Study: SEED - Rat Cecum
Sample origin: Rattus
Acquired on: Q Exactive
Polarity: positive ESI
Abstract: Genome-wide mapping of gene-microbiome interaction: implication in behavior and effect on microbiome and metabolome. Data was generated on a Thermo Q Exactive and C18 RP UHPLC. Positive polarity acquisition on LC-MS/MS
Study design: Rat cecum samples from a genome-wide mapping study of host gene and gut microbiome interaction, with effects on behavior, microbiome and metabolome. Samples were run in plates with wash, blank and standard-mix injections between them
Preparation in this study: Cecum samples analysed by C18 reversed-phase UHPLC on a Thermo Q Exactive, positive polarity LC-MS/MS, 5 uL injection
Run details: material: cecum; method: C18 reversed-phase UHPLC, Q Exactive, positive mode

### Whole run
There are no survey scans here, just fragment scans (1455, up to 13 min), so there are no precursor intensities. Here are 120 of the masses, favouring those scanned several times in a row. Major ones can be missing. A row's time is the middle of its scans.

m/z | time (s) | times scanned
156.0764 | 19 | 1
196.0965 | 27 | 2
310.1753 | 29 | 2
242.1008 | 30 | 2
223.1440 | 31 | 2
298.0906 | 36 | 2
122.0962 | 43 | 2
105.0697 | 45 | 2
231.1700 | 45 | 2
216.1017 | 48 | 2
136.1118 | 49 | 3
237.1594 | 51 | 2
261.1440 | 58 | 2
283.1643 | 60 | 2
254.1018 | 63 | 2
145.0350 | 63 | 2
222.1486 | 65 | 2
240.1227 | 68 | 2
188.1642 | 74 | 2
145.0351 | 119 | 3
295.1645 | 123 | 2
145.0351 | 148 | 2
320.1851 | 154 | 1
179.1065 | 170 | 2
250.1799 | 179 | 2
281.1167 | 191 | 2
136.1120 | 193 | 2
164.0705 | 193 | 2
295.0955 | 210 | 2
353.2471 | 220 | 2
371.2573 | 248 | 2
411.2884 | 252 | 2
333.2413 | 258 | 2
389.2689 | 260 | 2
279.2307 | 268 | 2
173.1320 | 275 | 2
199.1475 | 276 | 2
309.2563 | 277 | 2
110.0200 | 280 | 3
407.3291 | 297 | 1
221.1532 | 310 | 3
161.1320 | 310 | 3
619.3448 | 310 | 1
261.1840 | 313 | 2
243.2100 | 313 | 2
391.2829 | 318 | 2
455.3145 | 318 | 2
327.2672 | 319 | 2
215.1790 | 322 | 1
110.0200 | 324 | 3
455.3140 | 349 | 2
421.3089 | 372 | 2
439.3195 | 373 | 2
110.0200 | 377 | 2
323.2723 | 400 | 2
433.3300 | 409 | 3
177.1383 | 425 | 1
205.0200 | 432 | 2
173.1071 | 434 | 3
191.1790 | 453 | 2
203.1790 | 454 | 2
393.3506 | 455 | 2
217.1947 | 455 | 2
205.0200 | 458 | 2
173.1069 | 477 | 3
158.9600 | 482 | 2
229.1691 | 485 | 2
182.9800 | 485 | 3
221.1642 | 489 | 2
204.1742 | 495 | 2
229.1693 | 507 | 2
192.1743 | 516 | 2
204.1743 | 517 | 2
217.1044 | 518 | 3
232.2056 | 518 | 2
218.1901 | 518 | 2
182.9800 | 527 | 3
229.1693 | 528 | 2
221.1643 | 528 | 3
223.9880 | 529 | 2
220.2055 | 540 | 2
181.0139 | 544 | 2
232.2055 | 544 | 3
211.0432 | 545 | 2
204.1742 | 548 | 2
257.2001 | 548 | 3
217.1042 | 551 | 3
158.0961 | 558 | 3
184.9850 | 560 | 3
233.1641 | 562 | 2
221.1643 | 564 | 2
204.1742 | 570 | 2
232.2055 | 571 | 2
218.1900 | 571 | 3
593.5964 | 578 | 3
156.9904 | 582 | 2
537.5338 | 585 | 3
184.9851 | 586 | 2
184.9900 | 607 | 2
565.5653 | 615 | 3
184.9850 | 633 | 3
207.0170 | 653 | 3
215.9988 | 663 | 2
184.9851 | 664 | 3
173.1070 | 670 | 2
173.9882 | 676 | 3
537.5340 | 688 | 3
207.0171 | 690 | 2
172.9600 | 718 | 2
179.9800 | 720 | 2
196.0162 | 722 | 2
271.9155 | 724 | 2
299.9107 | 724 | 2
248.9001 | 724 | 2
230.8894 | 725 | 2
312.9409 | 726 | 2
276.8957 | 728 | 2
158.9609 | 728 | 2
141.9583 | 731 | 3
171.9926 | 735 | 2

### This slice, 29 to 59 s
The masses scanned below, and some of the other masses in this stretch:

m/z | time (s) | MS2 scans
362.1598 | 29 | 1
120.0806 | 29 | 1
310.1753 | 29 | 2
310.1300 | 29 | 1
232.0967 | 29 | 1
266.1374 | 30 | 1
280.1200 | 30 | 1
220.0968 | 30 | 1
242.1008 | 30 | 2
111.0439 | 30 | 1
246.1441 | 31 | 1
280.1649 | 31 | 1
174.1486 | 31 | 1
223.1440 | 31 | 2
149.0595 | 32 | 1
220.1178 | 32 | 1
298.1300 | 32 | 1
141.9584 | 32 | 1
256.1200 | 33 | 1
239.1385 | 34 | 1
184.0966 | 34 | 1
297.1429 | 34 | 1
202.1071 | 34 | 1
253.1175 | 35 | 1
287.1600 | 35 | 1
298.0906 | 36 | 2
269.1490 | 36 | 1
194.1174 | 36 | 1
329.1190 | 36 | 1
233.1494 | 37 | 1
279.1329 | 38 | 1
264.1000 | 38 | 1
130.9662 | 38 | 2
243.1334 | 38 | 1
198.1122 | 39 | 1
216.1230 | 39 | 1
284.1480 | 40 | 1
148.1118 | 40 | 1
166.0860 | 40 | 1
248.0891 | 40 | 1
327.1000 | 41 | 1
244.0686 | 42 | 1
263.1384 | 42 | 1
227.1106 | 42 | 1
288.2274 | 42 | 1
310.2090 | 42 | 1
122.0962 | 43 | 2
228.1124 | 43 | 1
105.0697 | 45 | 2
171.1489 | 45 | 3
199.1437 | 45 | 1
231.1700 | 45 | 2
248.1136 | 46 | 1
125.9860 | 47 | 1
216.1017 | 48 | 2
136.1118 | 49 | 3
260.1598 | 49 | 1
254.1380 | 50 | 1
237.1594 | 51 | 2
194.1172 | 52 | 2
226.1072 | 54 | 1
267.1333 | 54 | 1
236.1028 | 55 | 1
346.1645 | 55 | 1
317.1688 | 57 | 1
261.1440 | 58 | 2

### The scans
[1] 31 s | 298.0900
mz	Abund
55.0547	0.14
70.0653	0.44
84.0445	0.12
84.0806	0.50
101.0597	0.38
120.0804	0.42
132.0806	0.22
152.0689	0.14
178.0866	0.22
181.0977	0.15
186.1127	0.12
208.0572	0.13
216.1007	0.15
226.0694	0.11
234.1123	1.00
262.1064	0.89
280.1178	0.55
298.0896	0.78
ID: Best ion formula, uncertain: C11H17NNaO7+. A better scan would help confirm this.

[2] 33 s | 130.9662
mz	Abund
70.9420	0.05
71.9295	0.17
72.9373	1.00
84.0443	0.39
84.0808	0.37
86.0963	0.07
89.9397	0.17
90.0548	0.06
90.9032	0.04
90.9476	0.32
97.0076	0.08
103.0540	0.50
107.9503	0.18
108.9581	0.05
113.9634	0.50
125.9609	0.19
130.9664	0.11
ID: Probably not a sample metabolite as such: iron adduct ion, FeC2H5NO2+.

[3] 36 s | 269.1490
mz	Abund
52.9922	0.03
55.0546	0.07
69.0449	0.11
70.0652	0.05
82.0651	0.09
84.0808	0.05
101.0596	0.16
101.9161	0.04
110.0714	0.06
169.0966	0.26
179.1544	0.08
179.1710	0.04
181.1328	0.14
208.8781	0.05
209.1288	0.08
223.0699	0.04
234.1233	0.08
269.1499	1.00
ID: Best ion formula, uncertain: C13H21N2O4+. A better scan would help confirm this.
Assigned peaks: 269.1499 C13H21N2O4+ precursor; 209.1288 C11H17N2O2+ (loss of C2H4O2); 181.1328 C10H17N2O+ (loss of C3H4O3); 179.1544 C11H19N2+ (loss of C2H2O4); 169.0966 C8H13N2O2+ (loss of C5H8O2); 101.0596 C5H9O2+ (loss of C8H12N2O2); 84.0808 C5H10N+ (loss of C8H11NO4); 82.0651 C5H8N+ (loss of C8H13NO4); 70.0652 C4H8N+ (loss of C9H13NO4); 69.0449 C3H5N2+; 55.0546 C4H7+
Ranked candidates for C13H21N2O4 [M]+: O=C(O)CCCCn1cc[n+](CCCCC(=O)O)c1 (in silico) 0.10; something else 0.90

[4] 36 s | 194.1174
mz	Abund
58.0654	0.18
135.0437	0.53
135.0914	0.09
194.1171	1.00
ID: [M]+ of C11H16NO2; best candidate, uncertain: (4-carboxyphenyl)methyl-trimethylazanium, C[N+](C)(C)Cc1ccc(C(=O)O)cc1.
Assigned peaks: 194.1171 C11H16NO2+ precursor; 135.0437 C8H7O2+ (loss of C3H9N); 58.0654 C3H8N+ (loss of C8H8O2)
Ranked candidates for C11H16NO2 [M]+: (4-carboxyphenyl)methyl-trimethylazanium, C[N+](C)(C)Cc1ccc(C(=O)O)cc1 0.56; (3-carboxyphenyl)methyl-trimethylazanium, C[N+](C)(C)Cc1cccc(C(=O)O)c1 0.06; something else 0.38

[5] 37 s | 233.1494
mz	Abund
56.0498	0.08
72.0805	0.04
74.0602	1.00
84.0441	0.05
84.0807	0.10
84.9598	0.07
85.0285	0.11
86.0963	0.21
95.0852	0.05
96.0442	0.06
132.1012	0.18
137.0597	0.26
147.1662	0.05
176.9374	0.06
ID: Likely formula C10H20N2O4 ([M+H]+, ion C10H21N2O4+). Class: Carboxylic acids and derivatives.
Assigned peaks: 137.0597 C8H9O2+; 132.1012 C6H14NO2+ (loss of C4H7NO2); 96.0442 C5H6NO+; 95.0852 C7H11+ (loss of C3H10N2O4); 86.0963 C5H12N+ (loss of C5H9NO4); 85.0285 C4H5O2+ (loss of C6H16N2O2); 84.0807 C5H10N+ (loss of C5H11NO4); 84.0441 C4H6NO+ (loss of C6H15NO3); 74.0602 C3H8NO+ (loss of C7H13NO3); 72.0805 C4H10N+ (loss of C6H11NO4); 56.0498 C3H6N+ (loss of C7H15NO4)

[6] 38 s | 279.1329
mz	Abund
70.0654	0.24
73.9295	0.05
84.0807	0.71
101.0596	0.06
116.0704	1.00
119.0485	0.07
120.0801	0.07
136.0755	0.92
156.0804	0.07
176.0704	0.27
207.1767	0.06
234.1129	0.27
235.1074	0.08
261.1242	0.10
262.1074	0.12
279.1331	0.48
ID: C14H18N2O4, [M+H]+: tyrosyl-proline or an isomer (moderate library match). NC(Cc1ccc(O)cc1)C(=O)N1CCCC1C(=O)O.
Assigned peaks: 279.1331 C14H19N2O4+ precursor; 262.1074 C14H16NO4+ (loss of NH3); 234.1129 C13H16NO3+ (loss of CH3NO); 176.0704 C10H10NO2+ (loss of C4H9NO2); 156.0804 C11H10N+ (loss of C3H9NO4); 136.0755 C8H10NO+ (loss of C6H9NO3); 120.0801 C8H10N+ (loss of C6H9NO4); 119.0485 C8H7O+ (loss of C6H12N2O3); 116.0704 C5H10NO2+ (loss of C9H9NO2); 84.0807 C5H10N+ (loss of C9H9NO4); 70.0654 C4H8N+

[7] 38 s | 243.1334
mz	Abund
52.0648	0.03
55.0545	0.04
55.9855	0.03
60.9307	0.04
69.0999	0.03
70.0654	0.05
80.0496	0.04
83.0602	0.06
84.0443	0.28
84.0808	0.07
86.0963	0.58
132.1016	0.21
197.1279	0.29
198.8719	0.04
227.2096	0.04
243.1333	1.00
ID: The ion is C11H19N2O4+. Class: Carboxylic acids and derivatives.
Assigned peaks: 243.1333 C11H19N2O4+ precursor; 197.1279 C10H17N2O2+ (loss of CH2O2); 132.1016 C6H14NO2+ (loss of C5H5NO2); 86.0963 C5H12N+ (loss of C6H7NO4); 84.0808 C5H10N+ (loss of C6H9NO4); 84.0443 C4H6NO+ (loss of C7H13NO3); 83.0602 C4H7N2+ (loss of C7H12O4); 80.0496 C5H6N+ (loss of C6H13NO4); 70.0654 C4H8N+ (loss of C7H11NO4); 55.0545 C4H7+ (loss of C7H12N2O4)

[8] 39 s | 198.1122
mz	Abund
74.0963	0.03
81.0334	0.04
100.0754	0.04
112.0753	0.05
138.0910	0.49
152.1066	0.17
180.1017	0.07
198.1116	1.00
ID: The ion is C10H16NO3+.
Assigned peaks: 198.1116 C10H16NO3+ precursor; 180.1017 C10H14NO2+ (loss of H2O); 152.1066 C9H14NO+ (loss of CH2O2); 138.0910 C8H12NO+ (loss of C2H4O2); 112.0753 C6H10NO+ (loss of C4H6O2); 100.0754 C5H10NO+ (loss of C5H6O2); 81.0334 C5H5O+ (loss of C5H11NO2); 74.0963 C4H12N+ (loss of C6H4O3)

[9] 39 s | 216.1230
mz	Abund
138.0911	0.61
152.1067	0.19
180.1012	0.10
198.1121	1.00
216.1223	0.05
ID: Likely formula C10H17NO4 ([M+H]+, ion C10H18NO4+).
Assigned peaks: 216.1223 C10H18NO4+ precursor; 198.1121 C10H16NO3+ (loss of H2O); 180.1012 C10H14NO2+ (loss of 2 H2O); 152.1067 C9H14NO+ (loss of CH2O2 + H2O); 138.0911 C8H12NO+ (loss of C2H6O3)
Ranked candidates for C10H17NO4 [M+H]+: 2-(cyclopentylamino)pentanedioic acid, O=C(O)CCC(NC1CCCC1)C(=O)O 0.19; something else 0.81

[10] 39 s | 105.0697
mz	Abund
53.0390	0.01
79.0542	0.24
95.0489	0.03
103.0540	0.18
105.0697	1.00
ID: The ion is C8H9+.
Assigned peaks: 105.0697 C8H9+ precursor; 79.0542 C6H7+ (loss of C2H2); 53.0390 C4H5+ (loss of C4H4)

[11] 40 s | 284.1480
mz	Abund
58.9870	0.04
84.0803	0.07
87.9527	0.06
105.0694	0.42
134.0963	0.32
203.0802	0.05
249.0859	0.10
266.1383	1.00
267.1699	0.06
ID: Likely formula C14H21NO5 ([M+H]+, ion C14H22NO5+).
Assigned peaks: 266.1383 C14H20NO4+ (loss of H2O); 134.0963 C9H12N+ (loss of C5H10O5); 105.0694 C8H9+ (loss of C6H13NO5); 84.0803 C5H10N+

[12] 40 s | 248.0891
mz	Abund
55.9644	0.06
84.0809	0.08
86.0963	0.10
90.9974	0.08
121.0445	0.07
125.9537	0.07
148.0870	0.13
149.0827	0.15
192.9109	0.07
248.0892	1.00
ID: The ion is C11H15NNaO4+. This ion alone may not settle the call.
Assigned peaks: 248.0892 C11H15NNaO4+ precursor; 149.0827 C9H11NO+•; 148.0870 C10H12O+•; 86.0963 C5H12N+ (loss of C6H3NaO4); 84.0809 C5H10N+ (loss of C6H5NaO4)

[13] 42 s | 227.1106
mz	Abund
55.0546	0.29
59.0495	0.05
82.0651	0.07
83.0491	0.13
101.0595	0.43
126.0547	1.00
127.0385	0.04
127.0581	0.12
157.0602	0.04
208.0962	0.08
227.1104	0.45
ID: Likely formula C11H15NO4 ([M+H]+, ion C11H16NO4+). What was isolated is the M+1 isotope of that ion.

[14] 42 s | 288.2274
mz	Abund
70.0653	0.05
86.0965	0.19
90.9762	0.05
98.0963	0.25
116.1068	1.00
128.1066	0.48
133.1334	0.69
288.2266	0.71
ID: Likely formula C14H29N3O3 ([M+H]+, ion C14H30N3O3+).
Assigned peaks: 288.2266 C14H30N3O3+ precursor; 133.1334 C6H17N2O+ (loss of C8H13NO2); 128.1066 C7H14NO+ (loss of C7H16N2O2); 116.1068 C6H14NO+ (loss of C8H16N2O2); 98.0963 C6H12N+ (loss of C8H18N2O3); 86.0965 C5H12N+; 70.0653 C4H8N+

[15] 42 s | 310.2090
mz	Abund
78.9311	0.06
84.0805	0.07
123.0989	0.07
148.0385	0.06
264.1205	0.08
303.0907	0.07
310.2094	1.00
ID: Elutes with scan 14, and together they fit one molecule, C14H29N3O3, as [M+H]+ there and [M+Na]+ here. So this ion is probably C14H29N3NaO3+.

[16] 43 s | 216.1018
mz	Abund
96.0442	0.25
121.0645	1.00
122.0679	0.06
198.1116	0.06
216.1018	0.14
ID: Likely formula C13H13NO2 ([M+H]+, ion C13H14NO2+).
Assigned peaks: 216.1018 C13H14NO2+ precursor; 121.0645 C8H9O+ (loss of C5H5NO); 96.0442 C5H6NO+ (loss of C8H8O)

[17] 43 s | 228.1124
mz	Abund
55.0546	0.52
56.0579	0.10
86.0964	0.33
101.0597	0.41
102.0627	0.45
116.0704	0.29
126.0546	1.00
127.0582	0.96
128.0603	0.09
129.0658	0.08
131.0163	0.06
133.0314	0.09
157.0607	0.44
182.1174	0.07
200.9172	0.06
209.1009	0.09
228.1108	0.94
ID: Small ions: 157.0607 C6H9N2O3+, 86.0964 C5H12N+, 55.0546 C4H7+. No formula scored well. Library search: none.

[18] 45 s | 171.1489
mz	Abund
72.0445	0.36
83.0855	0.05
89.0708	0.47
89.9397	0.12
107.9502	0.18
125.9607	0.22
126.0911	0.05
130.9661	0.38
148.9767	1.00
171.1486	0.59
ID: Best ion formula, uncertain: C9H19N2O+. Much of the strong signal is not assigned to this ion.

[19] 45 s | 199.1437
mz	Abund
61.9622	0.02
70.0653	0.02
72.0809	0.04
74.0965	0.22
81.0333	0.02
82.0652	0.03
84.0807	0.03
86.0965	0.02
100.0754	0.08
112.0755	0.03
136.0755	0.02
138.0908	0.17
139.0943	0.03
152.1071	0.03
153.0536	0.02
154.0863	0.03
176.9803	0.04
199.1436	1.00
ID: The ion is C10H19N2O2+.
Assigned peaks: 199.1436 C10H19N2O2+ precursor; 154.0863 C8H12NO2+ (loss of C2H7N); 152.1071 C9H14NO+ (loss of CH5NO); 138.0908 C8H12NO+ (loss of C2H7NO); 136.0755 C8H10NO+; 112.0755 C6H10NO+ (loss of C4H9NO); 100.0754 C5H10NO+ (loss of C5H9NO); 86.0965 C5H12N+ (loss of C5H7NO2); 84.0807 C5H10N+ (loss of C5H9NO2); 82.0652 C5H8N+ (loss of C5H11NO2); 81.0333 C5H5O+ (loss of C5H14N2O); 74.0965 C4H12N+ (loss of C6H7NO2); 72.0809 C4H10N+ (loss of C6H9NO2); 70.0653 C4H8N+ (loss of C6H11NO2)
Ranked candidates for C10H15NO2 [M+NH4]+: Etilefrine, CCNCC(O)c1cccc(O)c1 0.23; something else 0.77

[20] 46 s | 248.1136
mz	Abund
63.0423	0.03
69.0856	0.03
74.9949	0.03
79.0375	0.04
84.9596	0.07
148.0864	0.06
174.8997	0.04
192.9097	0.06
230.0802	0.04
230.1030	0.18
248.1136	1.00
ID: Likely formula C11H13N5O2 ([M+H]+, ion C11H14N5O2+). A better scan would help confirm this.
Assigned peaks: 248.1136 C11H14N5O2+ precursor; 230.1030 C11H12N5O+ (loss of H2O); 230.0802 C11H10N4O2+•; 148.0864 C8H10N3+ (loss of C3H4N2O2)

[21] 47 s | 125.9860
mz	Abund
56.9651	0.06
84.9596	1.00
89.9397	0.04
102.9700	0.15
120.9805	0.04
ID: Probably not a sample metabolite as such: calcium adduct ion, CaC3H4NO2+.

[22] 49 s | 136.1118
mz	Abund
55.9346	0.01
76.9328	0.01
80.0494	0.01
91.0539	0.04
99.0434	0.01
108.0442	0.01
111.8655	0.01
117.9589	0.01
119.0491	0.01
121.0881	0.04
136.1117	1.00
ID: The ion is C9H14N+.
Assigned peaks: 136.1117 C9H14N+ precursor; 121.0881 C8H11N+•; 91.0539 C7H7+ (loss of C2H7N); 80.0494 C5H6N+ (loss of C4H8)

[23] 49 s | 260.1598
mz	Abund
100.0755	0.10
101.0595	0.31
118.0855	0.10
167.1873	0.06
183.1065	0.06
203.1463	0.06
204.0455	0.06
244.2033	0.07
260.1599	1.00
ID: Best ion formula, uncertain: C11H22N3O4+.
Assigned peaks: 260.1599 C11H22N3O4+ precursor; 118.0855 C5H12NO2+ (loss of C6H10N2O2); 101.0595 C5H9O2+ (loss of C6H13N3O2); 100.0755 C5H10NO+ (loss of C6H12N2O3)
Ranked candidates for C11H21N3O4 [M+H]+: CC(CNC(=O)C(NC(N)=O)C(C)C)CC(=O)O 0.11; CC(CCC(=O)O)NC(=O)C(NC(N)=O)C(C)C 0.03; something else 0.86

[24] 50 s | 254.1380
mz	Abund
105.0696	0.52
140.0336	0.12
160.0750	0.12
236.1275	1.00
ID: Likely formula C13H19NO4 ([M+H]+, ion C13H20NO4+). Class: Benzene and substituted derivatives.
Assigned peaks: 236.1275 C13H18NO3+ (loss of H2O); 160.0750 C10H10NO+; 140.0336 C6H6NO3+ (loss of C7H14O); 105.0696 C8H9+ (loss of C5H11NO4)

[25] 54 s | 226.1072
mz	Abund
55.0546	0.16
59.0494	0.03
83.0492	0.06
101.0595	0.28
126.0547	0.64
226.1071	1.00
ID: Best ion formula, uncertain: C11H16NO4+.
Assigned peaks: 226.1071 C11H16NO4+ precursor; 126.0547 C6H8NO2+ (loss of C5H8O2); 101.0595 C5H9O2+ (loss of C6H7NO2); 83.0492 C5H7O+ (loss of C6H9NO3); 59.0494 C3H7O+ (loss of C8H9NO3); 55.0546 C4H7+ (loss of C7H9NO4)
Ranked candidates for C11H15NO4 [M+H]+: 5-(3-hydroxy-2-methyl-4-oxo-1-pyridinyl)pentanoic acid, Cc1c(O)c(=O)ccn1CCCCC(=O)O 0.35; something else 0.65

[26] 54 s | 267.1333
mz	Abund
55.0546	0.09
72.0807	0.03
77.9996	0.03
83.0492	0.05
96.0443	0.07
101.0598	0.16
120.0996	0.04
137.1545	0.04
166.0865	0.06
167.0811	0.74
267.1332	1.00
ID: Best ion formula, uncertain: C13H19N2O4+.
Assigned peaks: 267.1332 C13H19N2O4+ precursor; 167.0811 C8H11N2O2+ (loss of C5H8O2); 166.0865 C9H12NO2+ (loss of C4H7NO2); 101.0598 C5H9O2+ (loss of C8H10N2O2); 96.0443 C5H6NO+ (loss of C8H13NO3); 83.0492 C5H7O+ (loss of C8H12N2O3); 72.0807 C4H10N+ (loss of C9H9NO4); 55.0546 C4H7+

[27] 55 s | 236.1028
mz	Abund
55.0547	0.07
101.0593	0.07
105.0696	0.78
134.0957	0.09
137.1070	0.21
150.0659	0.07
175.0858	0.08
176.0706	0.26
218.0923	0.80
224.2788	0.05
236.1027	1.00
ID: Likely formula C11H13N3O3 ([M+H]+, ion C11H14N3O3+).
Assigned peaks: 236.1027 C11H14N3O3+ precursor; 218.0923 C11H12N3O2+ (loss of H2O); 176.0706 C10H10NO2+ (loss of CH4N2O); 175.0858 C10H11N2O+ (loss of CH3NO2); 150.0659 C7H8N3O+ (loss of C4H6O2); 137.1070 C8H13N2+ (loss of C3HNO3); 134.0957 C9H12N+ (loss of C2H2N2O3); 105.0696 C8H9+ (loss of C3H5N3O3); 101.0593 C5H9O2+ (loss of C6H5N3O); 55.0547 C4H7+ (loss of C7H7N3O3)

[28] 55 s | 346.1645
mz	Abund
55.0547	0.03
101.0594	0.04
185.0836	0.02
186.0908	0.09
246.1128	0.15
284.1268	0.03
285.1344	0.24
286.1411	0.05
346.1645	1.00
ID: Best ion formula, uncertain: C19H24NO5+. A better scan would help confirm this.
Assigned peaks: 346.1645 C19H24NO5+ precursor; 285.1344 C17H19NO3+•; 284.1268 C17H18NO3+ (loss of C2H6O2); 246.1128 C14H16NO3+ (loss of C5H8O2); 186.0908 C12H12NO+ (loss of C7H12O4); 101.0594 C5H9O2+; 55.0547 C4H7+
Ranked candidates for C19H23NO5 [M+H]+: Tretoquinol, COc1cc(CC2NCCc3cc(O)c(O)cc32)cc(OC)c1OC 0.12; something else 0.88

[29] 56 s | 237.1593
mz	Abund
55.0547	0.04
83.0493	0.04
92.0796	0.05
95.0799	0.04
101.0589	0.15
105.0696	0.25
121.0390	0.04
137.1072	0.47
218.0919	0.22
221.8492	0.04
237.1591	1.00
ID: Likely formula C13H20N2O2 ([M+H]+, ion C13H21N2O2+). A better scan would help confirm this.
Assigned peaks: 237.1591 C13H21N2O2+ precursor; 137.1072 C8H13N2+ (loss of C5H8O2); 121.0390 C6H5N2O+ (loss of C7H16O); 105.0696 C8H9+ (loss of C5H12N2O2); 101.0589 C5H9O2+ (loss of C8H12N2); 83.0493 C5H7O+ (loss of C8H14N2O); 55.0547 C4H7+ (loss of C9H14N2O2)

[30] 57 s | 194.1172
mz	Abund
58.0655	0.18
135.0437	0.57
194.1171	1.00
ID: [M]+ of C11H16NO2; best candidate, uncertain: (4-carboxyphenyl)methyl-trimethylazanium, C[N+](C)(C)Cc1ccc(C(=O)O)cc1.
Assigned peaks: 194.1171 C11H16NO2+ precursor; 135.0437 C8H7O2+ (loss of C3H9N); 58.0655 C3H8N+ (loss of C8H8O2)
Ranked candidates for C11H16NO2 [M]+: (4-carboxyphenyl)methyl-trimethylazanium, C[N+](C)(C)Cc1ccc(C(=O)O)cc1 0.58; (3-carboxyphenyl)methyl-trimethylazanium, C[N+](C)(C)Cc1cccc(C(=O)O)c1 0.06; something else 0.36

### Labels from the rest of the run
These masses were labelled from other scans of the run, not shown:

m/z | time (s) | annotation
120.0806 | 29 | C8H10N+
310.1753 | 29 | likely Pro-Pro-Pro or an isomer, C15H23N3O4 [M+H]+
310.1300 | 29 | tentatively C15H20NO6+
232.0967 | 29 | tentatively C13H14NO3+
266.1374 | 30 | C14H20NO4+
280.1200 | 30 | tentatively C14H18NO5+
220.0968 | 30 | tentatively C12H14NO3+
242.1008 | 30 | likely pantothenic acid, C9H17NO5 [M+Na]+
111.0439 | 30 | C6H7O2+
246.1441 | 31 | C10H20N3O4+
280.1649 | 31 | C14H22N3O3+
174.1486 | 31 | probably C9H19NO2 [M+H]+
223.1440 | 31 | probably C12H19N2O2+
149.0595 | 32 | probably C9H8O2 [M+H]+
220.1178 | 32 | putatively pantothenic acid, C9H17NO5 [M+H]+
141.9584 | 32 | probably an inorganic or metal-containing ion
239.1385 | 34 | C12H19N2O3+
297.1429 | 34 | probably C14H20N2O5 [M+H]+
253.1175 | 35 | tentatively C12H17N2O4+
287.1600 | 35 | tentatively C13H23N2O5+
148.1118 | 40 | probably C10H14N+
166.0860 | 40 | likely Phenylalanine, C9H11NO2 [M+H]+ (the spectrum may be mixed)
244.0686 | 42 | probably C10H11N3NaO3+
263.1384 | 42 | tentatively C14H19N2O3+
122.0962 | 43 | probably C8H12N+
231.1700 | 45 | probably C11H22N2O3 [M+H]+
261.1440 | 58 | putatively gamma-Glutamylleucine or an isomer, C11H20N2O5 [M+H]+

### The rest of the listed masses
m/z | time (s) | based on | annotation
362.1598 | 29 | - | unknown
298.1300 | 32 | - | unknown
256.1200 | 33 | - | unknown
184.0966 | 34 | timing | probably [M+H-2H2O]+ of the molecule that gives 220.1178 (putatively pantothenic acid)
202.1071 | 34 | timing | probably [M+H-H2O]+ of the molecule that gives 220.1178 (putatively pantothenic acid)
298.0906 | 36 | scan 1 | tentatively C11H17NNaO7+
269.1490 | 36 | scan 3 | tentatively C13H21N2O4+
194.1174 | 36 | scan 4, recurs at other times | tentatively (4-carboxyphenyl)methyl-trimethylazanium, C11H16NO2 [M]+, usually a lab contaminant (perhaps background, or a peak's tail)
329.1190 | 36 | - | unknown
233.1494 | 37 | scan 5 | probably C10H20N2O4 [M+H]+
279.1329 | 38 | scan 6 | tentatively tyrosyl-proline or an isomer, C14H18N2O4 [M+H]+
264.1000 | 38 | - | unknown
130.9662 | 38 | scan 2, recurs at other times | probably an iron adduct ion (perhaps background, or a peak's tail)
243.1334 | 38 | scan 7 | C11H19N2O4+
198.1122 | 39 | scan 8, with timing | probably [M+H-H2O]+ of the molecule that gives 216.1230 (C10H17NO4)
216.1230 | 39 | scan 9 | probably C10H17NO4 [M+H]+
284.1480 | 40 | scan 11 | probably C14H21NO5 [M+H]+
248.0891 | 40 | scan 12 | probably C11H15NNaO4+
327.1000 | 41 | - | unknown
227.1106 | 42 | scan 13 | perhaps an isotope peak of C11H16NO4+
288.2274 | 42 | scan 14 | probably C14H29N3O3 [M+H]+
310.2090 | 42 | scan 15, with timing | probably [M+Na]+ of the molecule that gives 288.2274 (C14H29N3O3)
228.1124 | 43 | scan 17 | unknown
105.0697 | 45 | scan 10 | C8H9+
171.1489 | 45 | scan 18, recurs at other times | tentatively C9H19N2O+ (the spectrum may be mixed) (perhaps background, or a peak's tail)
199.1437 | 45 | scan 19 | C10H19N2O2+
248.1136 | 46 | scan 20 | probably C11H13N5O2 [M+H]+
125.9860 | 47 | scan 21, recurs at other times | probably a calcium adduct ion (perhaps background, or a peak's tail)
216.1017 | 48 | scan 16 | probably C13H13NO2 [M+H]+
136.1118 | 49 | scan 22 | C9H14N+
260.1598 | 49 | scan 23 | tentatively C11H22N3O4+
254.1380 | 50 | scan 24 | probably C13H19NO4 [M+H]+
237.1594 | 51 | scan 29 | probably C13H20N2O2 [M+H]+
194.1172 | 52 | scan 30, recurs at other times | tentatively (4-carboxyphenyl)methyl-trimethylazanium, C11H16NO2 [M]+, usually a lab contaminant (perhaps background, or a peak's tail)
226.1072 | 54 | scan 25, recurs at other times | tentatively C11H16NO4+ (perhaps background, or a peak's tail)
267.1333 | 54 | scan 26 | tentatively C13H19N2O4+
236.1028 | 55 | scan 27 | probably C11H13N3O3 [M+H]+
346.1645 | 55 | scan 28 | tentatively C19H24NO5+
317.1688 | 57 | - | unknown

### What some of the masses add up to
- At 32 s, 3 masses probably come from one molecule, putatively pantothenic acid (C9H17NO5): 220.1178 [M+H]+, 202.1071 [M+H-H2O]+ and 184.0966 [M+H-2H2O]+.
- At 39 s, 2 masses probably come from one molecule, C10H17NO4: 216.1230 [M+H]+ and 198.1122 [M+H-H2O]+.
- At 42 s, 2 masses probably come from one molecule, C14H29N3O3: 288.2274 [M+H]+ and 310.2090 [M+Na]+.